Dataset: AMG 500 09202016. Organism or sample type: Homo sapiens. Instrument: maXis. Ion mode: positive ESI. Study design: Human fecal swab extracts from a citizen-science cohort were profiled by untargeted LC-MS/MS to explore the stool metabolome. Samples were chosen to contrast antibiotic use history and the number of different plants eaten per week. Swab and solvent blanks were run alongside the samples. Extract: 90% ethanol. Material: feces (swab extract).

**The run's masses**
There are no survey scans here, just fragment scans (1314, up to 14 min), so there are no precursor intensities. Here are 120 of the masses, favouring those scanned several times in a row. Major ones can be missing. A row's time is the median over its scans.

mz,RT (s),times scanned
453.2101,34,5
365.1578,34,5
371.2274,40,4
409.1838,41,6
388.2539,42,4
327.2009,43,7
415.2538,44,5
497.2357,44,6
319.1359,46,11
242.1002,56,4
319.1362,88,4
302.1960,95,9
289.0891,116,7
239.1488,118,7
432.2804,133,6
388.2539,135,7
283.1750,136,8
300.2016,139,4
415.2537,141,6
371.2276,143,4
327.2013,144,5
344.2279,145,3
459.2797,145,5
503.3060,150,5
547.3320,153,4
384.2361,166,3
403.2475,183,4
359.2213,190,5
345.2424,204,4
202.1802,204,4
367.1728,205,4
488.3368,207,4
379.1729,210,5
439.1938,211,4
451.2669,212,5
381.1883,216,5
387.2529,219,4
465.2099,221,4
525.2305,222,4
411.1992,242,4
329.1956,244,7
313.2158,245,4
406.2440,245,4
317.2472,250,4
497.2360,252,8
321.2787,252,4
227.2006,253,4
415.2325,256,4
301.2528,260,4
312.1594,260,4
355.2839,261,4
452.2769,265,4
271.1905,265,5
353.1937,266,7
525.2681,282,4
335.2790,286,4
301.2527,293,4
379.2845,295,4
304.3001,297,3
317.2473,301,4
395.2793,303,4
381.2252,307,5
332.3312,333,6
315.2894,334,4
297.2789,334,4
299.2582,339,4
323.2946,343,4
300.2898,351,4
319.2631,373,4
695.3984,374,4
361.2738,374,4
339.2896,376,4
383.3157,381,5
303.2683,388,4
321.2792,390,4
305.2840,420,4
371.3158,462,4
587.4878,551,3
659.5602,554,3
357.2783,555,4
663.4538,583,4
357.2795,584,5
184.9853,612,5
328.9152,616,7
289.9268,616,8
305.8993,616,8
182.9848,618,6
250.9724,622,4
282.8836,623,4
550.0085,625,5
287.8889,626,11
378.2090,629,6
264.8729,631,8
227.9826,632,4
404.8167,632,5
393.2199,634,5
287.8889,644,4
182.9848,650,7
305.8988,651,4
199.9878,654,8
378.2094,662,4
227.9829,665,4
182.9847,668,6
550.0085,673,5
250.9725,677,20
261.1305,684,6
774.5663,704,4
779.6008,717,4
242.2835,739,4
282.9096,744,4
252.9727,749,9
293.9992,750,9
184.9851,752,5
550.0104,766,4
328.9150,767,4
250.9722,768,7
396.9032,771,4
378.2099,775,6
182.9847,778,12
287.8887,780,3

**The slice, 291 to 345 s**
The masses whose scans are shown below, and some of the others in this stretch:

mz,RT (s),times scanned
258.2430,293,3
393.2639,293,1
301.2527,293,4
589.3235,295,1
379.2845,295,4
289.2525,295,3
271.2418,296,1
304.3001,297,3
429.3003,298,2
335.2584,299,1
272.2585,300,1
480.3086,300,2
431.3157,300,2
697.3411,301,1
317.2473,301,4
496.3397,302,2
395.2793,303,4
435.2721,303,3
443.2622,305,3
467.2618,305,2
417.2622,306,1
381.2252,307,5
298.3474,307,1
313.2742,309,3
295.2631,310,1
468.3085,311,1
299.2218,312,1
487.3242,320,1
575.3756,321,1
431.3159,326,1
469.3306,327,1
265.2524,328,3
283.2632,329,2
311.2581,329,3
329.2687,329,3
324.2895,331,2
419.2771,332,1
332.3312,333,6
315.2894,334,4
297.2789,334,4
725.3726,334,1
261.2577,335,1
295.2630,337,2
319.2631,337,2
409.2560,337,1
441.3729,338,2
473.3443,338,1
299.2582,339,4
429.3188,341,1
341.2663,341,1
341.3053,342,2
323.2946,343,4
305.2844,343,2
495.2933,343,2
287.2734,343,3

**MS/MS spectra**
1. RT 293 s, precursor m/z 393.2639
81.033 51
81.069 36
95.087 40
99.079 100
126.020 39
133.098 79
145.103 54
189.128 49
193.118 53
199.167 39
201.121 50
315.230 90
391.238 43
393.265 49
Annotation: Best ion formula, uncertain: C23H37O5+.

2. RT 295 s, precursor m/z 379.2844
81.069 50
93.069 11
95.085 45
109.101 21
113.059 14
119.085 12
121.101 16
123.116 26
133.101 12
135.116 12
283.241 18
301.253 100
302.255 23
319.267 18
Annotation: Ion C23H39O4+, likely [M+H]+ of C23H38O4; structure open. Estimated probability 0.75.
Peak assignments:
  283.241 = C21H31+
  135.116 = C10H15+
  133.101 = C10H13+
  123.116 = C9H15+
  121.101 = C9H13+
  119.085 = C9H11+
  113.059 = C6H9O2+
  109.101 = C8H13+
  95.085 = C7H11+
  93.069 = C7H9+
  81.069 = C6H9+

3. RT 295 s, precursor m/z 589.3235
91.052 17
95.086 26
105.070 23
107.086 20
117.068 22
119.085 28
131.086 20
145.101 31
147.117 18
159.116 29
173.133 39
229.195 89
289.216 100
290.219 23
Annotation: Fragments with one fitting formula: 159.116 C12H15+, 119.085 C9H11+, 105.070 C8H9+.

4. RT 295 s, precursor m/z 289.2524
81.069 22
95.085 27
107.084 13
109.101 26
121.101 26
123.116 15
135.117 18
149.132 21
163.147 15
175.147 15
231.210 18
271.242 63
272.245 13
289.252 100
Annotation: Ion C20H33O+, likely [M+H]+ of C20H32O; structure open. Estimated probability 0.70.
Peak assignments:
  289.252 = C20H33O+ precursor
  231.210 = C17H27+ (loss of C3H6O)
  175.147 = C13H19+
  163.147 = C12H19+
  149.132 = C11H17+
  135.117 = C10H15+
  123.116 = C9H15+
  121.101 = C9H13+
  109.101 = C8H13+
  107.084 = C8H11+
  95.085 = C7H11+
  81.069 = C6H9+

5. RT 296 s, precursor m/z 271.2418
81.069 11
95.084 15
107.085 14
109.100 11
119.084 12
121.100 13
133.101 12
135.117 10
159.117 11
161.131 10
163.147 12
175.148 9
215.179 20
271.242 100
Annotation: Comes out with scan 4, and together they fit one molecule, C20H32O, as [M+H]+ there and [M+H-H2O]+ here. The ion is then C20H31+.
Peak assignments:
  271.242 = C20H31+ precursor
  175.148 = C13H19+ (loss of C7H12)
  163.147 = C12H19+
  161.131 = C12H17+
  159.117 = C12H15+
  133.101 = C10H13+
  121.100 = C9H13+
  119.084 = C9H11+
  109.100 = C8H13+
  107.085 = C8H11+
  95.084 = C7H11+
  81.069 = C6H9+

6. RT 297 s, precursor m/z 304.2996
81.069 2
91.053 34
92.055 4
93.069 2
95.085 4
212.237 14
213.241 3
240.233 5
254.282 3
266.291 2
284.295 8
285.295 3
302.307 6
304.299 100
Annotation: Benzododecinium, CCCCCCCCCCCC[N+](C)(C)Cc1ccccc1 or a close isomer (C21H38N, [M]+). Estimated probability 0.92.
Peak assignments:
  304.299 = C21H38N+ precursor
  254.282 = C17H36N+ (loss of C4H2)
  212.237 = C14H30N+ (loss of C7H8)
  95.085 = C7H11+
  93.069 = C7H9+
  91.053 = C7H7+
  81.069 = C6H9+

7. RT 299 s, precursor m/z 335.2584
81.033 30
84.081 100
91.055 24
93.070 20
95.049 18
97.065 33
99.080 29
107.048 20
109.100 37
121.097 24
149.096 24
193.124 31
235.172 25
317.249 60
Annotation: Fragments with one fitting formula: 149.096 C10H13O+, 121.097 C4H13N2O2+, 109.100 C8H13+, 99.080 C6H11O+, 95.049 C6H7O+, 84.081 C5H10N+, 81.033 C5H5O+.

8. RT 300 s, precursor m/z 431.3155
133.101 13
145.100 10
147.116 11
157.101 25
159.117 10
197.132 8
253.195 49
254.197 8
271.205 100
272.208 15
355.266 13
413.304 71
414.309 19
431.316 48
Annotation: Ion C27H43O4+, likely [M+H]+ of C27H42O4; structure open.

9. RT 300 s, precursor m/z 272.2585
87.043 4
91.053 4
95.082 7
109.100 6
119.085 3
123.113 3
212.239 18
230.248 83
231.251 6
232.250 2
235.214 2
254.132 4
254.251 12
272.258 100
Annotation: Composition C16H34NO2+; not identified further. A better scan would help confirm this. Estimated probability 0.95.
Peak assignments:
  272.258 = C16H34NO2+ precursor
  230.248 = C14H32NO+ (loss of C2H2O)
  109.100 = C8H13+
  91.053 = C7H7+
  87.043 = C4H7O2+

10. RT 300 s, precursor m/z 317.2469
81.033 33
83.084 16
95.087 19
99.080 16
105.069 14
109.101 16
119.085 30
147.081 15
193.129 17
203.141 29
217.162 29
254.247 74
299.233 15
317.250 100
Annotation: Fragments with one fitting formula: 119.085 C9H11+, 105.069 C8H9+, 99.080 C6H11O+, 81.033 C5H5O+.

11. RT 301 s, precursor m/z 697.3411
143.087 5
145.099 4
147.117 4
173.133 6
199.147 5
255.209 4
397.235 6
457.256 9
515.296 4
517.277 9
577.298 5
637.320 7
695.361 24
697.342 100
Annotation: Mass differences fit C6H12O6 to 517.277.

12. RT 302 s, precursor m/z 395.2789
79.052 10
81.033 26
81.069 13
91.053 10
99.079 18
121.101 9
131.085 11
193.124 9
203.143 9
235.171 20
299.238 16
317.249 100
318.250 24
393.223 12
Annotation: Best ion formula, uncertain: C23H39O5+. A better scan would help confirm this.

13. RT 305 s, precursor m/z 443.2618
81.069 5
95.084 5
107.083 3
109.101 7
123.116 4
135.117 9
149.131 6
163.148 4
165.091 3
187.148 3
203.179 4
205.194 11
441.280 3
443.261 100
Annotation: Best ion formula, uncertain: C23H39O8+. A better scan would help confirm this. Estimated probability 0.71.
Peak assignments:
  443.261 = C23H39O8+ precursor
  205.194 = C15H25+
  203.179 = C15H23+
  187.148 = C14H19+
  165.091 = C10H13O2+
  163.148 = C12H19+
  149.131 = C11H17+
  135.117 = C10H15+
  123.116 = C9H15+
  109.101 = C8H13+
  95.084 = C7H11+
  81.069 = C6H9+
Candidates for C23H38O8 [M+H]+, with the chance of each:
  0.13 Cochliobolin E, CC(=O)OCC1C2C(COC3OC(CO)C(O)C(O)C3O)=C(C)C1(C)CCC2C(C)C
  0.87 not listed

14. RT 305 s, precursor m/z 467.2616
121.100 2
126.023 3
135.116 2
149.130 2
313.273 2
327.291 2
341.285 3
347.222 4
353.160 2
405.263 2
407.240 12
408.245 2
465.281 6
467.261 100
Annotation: Ion C23H40NaO8+, likely [M+Na]+ of C23H40O8; structure open.

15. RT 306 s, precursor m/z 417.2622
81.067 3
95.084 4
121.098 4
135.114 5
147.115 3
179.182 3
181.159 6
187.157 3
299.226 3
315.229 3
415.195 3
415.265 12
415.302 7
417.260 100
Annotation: Not annotated.

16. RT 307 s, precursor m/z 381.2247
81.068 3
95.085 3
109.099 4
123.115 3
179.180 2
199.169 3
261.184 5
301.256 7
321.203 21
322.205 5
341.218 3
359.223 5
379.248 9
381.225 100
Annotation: Best ion formula, uncertain: C19H34NaO6+. A better scan would help confirm this.

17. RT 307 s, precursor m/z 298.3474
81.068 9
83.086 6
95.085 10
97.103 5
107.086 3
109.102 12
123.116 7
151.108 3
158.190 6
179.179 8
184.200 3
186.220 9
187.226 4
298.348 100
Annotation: Fragments with one fitting formula: 158.190 C10H24N+, 95.085 C7H11+.

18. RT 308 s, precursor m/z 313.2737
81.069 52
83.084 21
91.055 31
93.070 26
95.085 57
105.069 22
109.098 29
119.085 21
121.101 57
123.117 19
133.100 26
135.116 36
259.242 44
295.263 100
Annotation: Ion C19H37O3+, likely [M+H]+ of C19H36O3; structure open. Estimated probability 0.78.
Peak assignments:
  295.263 = C19H35O2+ (loss of H2O)
  135.116 = C10H15+
  133.100 = C10H13+
  123.117 = C9H15+
  121.101 = C9H13+
  119.085 = C9H11+
  105.069 = C8H9+
  95.085 = C7H11+
  93.070 = C7H9+
  91.055 = C7H7+
  83.084 = C6H11+
  81.069 = C6H9+

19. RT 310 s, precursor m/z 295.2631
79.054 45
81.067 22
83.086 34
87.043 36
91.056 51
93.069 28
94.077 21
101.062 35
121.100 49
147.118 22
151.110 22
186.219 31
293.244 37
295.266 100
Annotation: Fragments with one fitting formula: 79.054 C6H7+.

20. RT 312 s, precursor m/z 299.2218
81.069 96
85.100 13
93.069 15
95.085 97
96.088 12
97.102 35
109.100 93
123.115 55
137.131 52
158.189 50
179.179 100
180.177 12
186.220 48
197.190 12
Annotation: Composition C17H31O4+; not identified further. A better scan would help confirm this. Estimated probability 0.91.
Peak assignments:
  179.179 = C13H23+
  137.131 = C10H17+
  123.115 = C9H15+
  109.100 = C8H13+
  95.085 = C7H11+
  93.069 = C7H9+
  85.100 = C6H13+
  81.069 = C6H9+

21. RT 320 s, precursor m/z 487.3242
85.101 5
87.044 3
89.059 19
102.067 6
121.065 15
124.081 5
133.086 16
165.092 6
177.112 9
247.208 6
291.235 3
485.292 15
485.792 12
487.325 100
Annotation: Fragments with one fitting formula: 133.086 C6H13O3+, 89.059 C4H9O2+, 85.101 C6H13+.

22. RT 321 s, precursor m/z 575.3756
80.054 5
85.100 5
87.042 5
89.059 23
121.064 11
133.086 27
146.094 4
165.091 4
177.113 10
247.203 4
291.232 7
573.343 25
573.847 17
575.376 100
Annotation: Fragments with one fitting formula: 121.064 C8H9O+, 89.059 C4H9O2+, 85.100 C6H13+.

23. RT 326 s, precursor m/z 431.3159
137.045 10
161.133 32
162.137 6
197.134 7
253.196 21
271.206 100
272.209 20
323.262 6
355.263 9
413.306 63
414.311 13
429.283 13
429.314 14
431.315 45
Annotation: Best ion formula, uncertain: C27H43O4+. Another ion of the same compound would help confirm this.

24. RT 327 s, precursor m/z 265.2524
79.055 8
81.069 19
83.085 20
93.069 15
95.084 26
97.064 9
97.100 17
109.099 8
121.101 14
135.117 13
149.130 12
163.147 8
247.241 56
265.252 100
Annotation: Composition C18H33O+; not identified further. Estimated probability 1.00. Likely class: Fatty Acyls.
Peak assignments:
  265.252 = C18H33O+ precursor
  247.241 = C18H31+ (loss of H2O)
  163.147 = C12H19+
  121.101 = C9H13+
  97.100 = C7H13+
  97.064 = C6H9O+
  95.084 = C7H11+
  93.069 = C7H9+
  83.085 = C6H11+
  81.069 = C6H9+
  79.055 = C6H7+

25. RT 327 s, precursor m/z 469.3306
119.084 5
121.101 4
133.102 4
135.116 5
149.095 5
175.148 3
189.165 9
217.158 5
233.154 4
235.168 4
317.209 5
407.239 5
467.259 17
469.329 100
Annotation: Fragments with one fitting formula: 149.095 C10H13O+, 135.116 C10H15+.

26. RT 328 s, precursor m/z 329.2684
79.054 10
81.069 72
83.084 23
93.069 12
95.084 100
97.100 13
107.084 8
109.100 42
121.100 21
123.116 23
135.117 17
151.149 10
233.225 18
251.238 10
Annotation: Tentatively Avocadene 1-acetate, C=CCCCCCCCCCCCC(O)CC(O)COC(C)=O or a related isomer (C19H36O4, [M+H]+). Estimated probability 0.67.
Peak assignments:
  233.225 = C17H29+
  135.117 = C10H15+
  123.116 = C9H15+
  121.100 = C9H13+
  109.100 = C8H13+
  107.084 = C8H11+
  97.100 = C7H13+
  95.084 = C7H11+
  93.069 = C7H9+
  83.084 = C6H11+
  81.069 = C6H9+
  79.054 = C6H7+

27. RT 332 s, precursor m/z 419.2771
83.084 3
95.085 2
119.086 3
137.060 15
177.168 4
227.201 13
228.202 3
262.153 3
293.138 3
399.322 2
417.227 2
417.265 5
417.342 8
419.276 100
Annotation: Fragments with one fitting formula: 95.085 C7H11+.

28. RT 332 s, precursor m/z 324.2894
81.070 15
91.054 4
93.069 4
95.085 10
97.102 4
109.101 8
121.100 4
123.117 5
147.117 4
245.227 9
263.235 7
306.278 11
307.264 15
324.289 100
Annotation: Ion C20H38NO2+, likely [M+H]+ of C20H37NO2; structure open. Estimated probability 0.71.
Peak assignments:
  324.289 = C20H38NO2+ precursor
  306.278 = C20H36NO+ (loss of H2O)
  263.235 = C18H31O+ (loss of C2H7NO)
  121.100 = C9H13+
  109.101 = C8H13+
  95.085 = C7H11+
  93.069 = C7H9+
  91.054 = C7H7+
  81.070 = C6H9+

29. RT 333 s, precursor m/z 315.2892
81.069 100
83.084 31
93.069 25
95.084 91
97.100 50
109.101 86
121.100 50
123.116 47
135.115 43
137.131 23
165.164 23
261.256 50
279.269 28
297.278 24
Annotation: Ion C19H39O3+, likely [M+H]+ of C19H38O3; structure open. Estimated probability 0.92.
Peak assignments:
  297.278 = C19H37O2+ (loss of H2O)
  261.256 = C19H33+ (loss of 3 H2O)
  137.131 = C10H17+
  135.115 = C10H15+
  123.116 = C9H15+
  121.100 = C9H13+
  109.101 = C8H13+
  97.100 = C7H13+
  95.084 = C7H11+
  93.069 = C7H9+
  83.084 = C6H11+
  81.069 = C6H9+

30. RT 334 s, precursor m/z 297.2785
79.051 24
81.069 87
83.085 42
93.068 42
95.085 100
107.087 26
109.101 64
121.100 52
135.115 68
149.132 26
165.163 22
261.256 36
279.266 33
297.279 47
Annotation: Appears at about the same time as scan 29, and together they fit one molecule, C19H38O3, as [M+H]+ there and [M+H-H2O]+ here. That would make the ion C19H37O2+.
Peak assignments:
  297.279 = C19H37O2+ precursor
  279.266 = C19H35O+ (loss of H2O)
  261.256 = C19H33+ (loss of 2 H2O)
  165.163 = C12H21+
  149.132 = C11H17+
  135.115 = C10H15+
  121.100 = C9H13+
  109.101 = C8H13+
  95.085 = C7H11+
  83.085 = C6H11+
  81.069 = C6H9+

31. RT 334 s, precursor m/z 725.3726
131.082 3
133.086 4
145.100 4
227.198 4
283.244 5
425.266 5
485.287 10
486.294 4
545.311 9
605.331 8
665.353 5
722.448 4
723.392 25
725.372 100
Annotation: Fragments with one fitting formula: 145.100 C11H13+.

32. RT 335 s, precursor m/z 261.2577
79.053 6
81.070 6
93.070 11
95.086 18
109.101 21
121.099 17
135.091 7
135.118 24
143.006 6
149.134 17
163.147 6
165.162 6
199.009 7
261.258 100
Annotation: Fragments with one fitting formula: 163.147 C12H19+, 109.101 C8H13+.

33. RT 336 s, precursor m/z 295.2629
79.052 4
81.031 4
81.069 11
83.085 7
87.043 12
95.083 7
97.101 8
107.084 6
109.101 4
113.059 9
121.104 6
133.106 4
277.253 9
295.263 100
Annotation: Composition C19H35O2+; not identified further. Estimated probability 0.99.
Peak assignments:
  295.263 = C19H35O2+ precursor
  113.059 = C6H9O2+
  109.101 = C8H13+
  107.084 = C8H11+
  97.101 = C7H13+
  87.043 = C4H7O2+
  83.085 = C6H11+
  81.069 = C6H9+

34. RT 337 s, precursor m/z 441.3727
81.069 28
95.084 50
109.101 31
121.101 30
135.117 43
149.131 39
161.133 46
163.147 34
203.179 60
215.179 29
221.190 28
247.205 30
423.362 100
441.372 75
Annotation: Composition C30H49O2+; not identified further. Estimated probability 1.00.
Peak assignments:
  441.372 = C30H49O2+ precursor
  215.179 = C16H23+
  203.179 = C15H23+
  163.147 = C12H19+
  149.131 = C11H17+
  121.101 = C9H13+
  109.101 = C8H13+
  95.084 = C7H11+
  81.069 = C6H9+

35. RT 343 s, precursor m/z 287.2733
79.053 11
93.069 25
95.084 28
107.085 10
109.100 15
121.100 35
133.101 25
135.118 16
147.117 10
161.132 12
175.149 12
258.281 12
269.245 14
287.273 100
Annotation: Fragments with one fitting formula: 161.132 C12H17+, 121.100 C9H13+, 107.085 C8H11+.

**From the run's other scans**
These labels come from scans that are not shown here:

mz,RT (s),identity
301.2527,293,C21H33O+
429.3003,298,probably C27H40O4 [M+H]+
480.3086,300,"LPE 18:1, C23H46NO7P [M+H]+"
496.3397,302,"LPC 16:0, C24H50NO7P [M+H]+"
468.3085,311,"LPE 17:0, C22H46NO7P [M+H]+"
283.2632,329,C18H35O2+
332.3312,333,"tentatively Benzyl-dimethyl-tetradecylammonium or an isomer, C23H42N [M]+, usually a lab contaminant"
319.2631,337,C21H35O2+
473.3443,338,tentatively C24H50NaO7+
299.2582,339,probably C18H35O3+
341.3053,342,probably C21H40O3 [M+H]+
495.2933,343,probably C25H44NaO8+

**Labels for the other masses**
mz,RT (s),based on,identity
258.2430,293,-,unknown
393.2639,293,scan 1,tentatively C23H37O5+
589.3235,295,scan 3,unknown
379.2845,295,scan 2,probably C23H38O4 [M+H]+
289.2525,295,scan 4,probably C20H32O [M+H]+
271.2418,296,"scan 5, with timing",probably [M+H-H2O]+ of the molecule that gives 289.2525 (C20H32O)
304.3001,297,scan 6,"Benzododecinium or an isomer, C21H38N [M]+, usually a lab contaminant"
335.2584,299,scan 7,unknown
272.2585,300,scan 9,probably C16H34NO2+
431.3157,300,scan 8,probably C27H42O4 [M+H]+
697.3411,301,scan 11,unknown
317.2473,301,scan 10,unknown
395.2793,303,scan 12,tentatively C23H39O5+
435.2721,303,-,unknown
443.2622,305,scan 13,tentatively C23H39O8+
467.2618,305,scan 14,probably C23H40O8 [M+Na]+
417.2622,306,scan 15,unknown
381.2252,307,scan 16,tentatively C19H34NaO6+
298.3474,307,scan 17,unknown
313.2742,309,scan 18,probably C19H36O3 [M+H]+
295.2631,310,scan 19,unknown
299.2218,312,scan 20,probably C17H31O4+
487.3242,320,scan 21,unknown
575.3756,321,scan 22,unknown
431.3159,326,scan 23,tentatively C27H43O4+
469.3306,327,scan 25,unknown
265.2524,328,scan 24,C18H33O+
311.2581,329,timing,probably [M+H-H2O]+ of the molecule that gives 329.2687 (tentatively Avocadene 1-acetate or an isomer)
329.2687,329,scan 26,"tentatively Avocadene 1-acetate or an isomer, C19H36O4 [M+H]+"
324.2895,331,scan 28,probably C20H37NO2 [M+H]+
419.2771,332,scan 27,unknown
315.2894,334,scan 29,probably C19H38O3 [M+H]+
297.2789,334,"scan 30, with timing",probably [M+H-H2O]+ of the molecule that gives 315.2894 (C19H38O3)
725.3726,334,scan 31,unknown
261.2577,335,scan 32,unknown
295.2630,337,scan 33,C19H35O2+
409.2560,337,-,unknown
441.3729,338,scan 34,C30H49O2+
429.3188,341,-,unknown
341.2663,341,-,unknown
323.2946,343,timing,probably [M+H-H2O]+ of the molecule that gives 341.3053 (C21H40O3)
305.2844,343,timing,probably [M+H-2H2O]+ of the molecule that gives 341.3053 (C21H40O3)
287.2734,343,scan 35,unknown

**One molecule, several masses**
- At 295 s, 2 masses probably come from one molecule, C20H32O: 289.2525 [M+H]+ and 271.2418 [M+H-H2O]+.
- At 329 s, 2 masses probably come from one molecule, tentatively Avocadene 1-acetate or an isomer (C19H36O4): 329.2687 [M+H]+ and 311.2581 [M+H-H2O]+.
- At 334 s, 2 masses probably come from one molecule, C19H38O3: 315.2894 [M+H]+ and 297.2789 [M+H-H2O]+.
- At 342 s, 3 masses probably come from one molecule, C21H40O3: 341.3053 [M+H]+, 323.2946 [M+H-H2O]+ and 305.2844 [M+H-2H2O]+.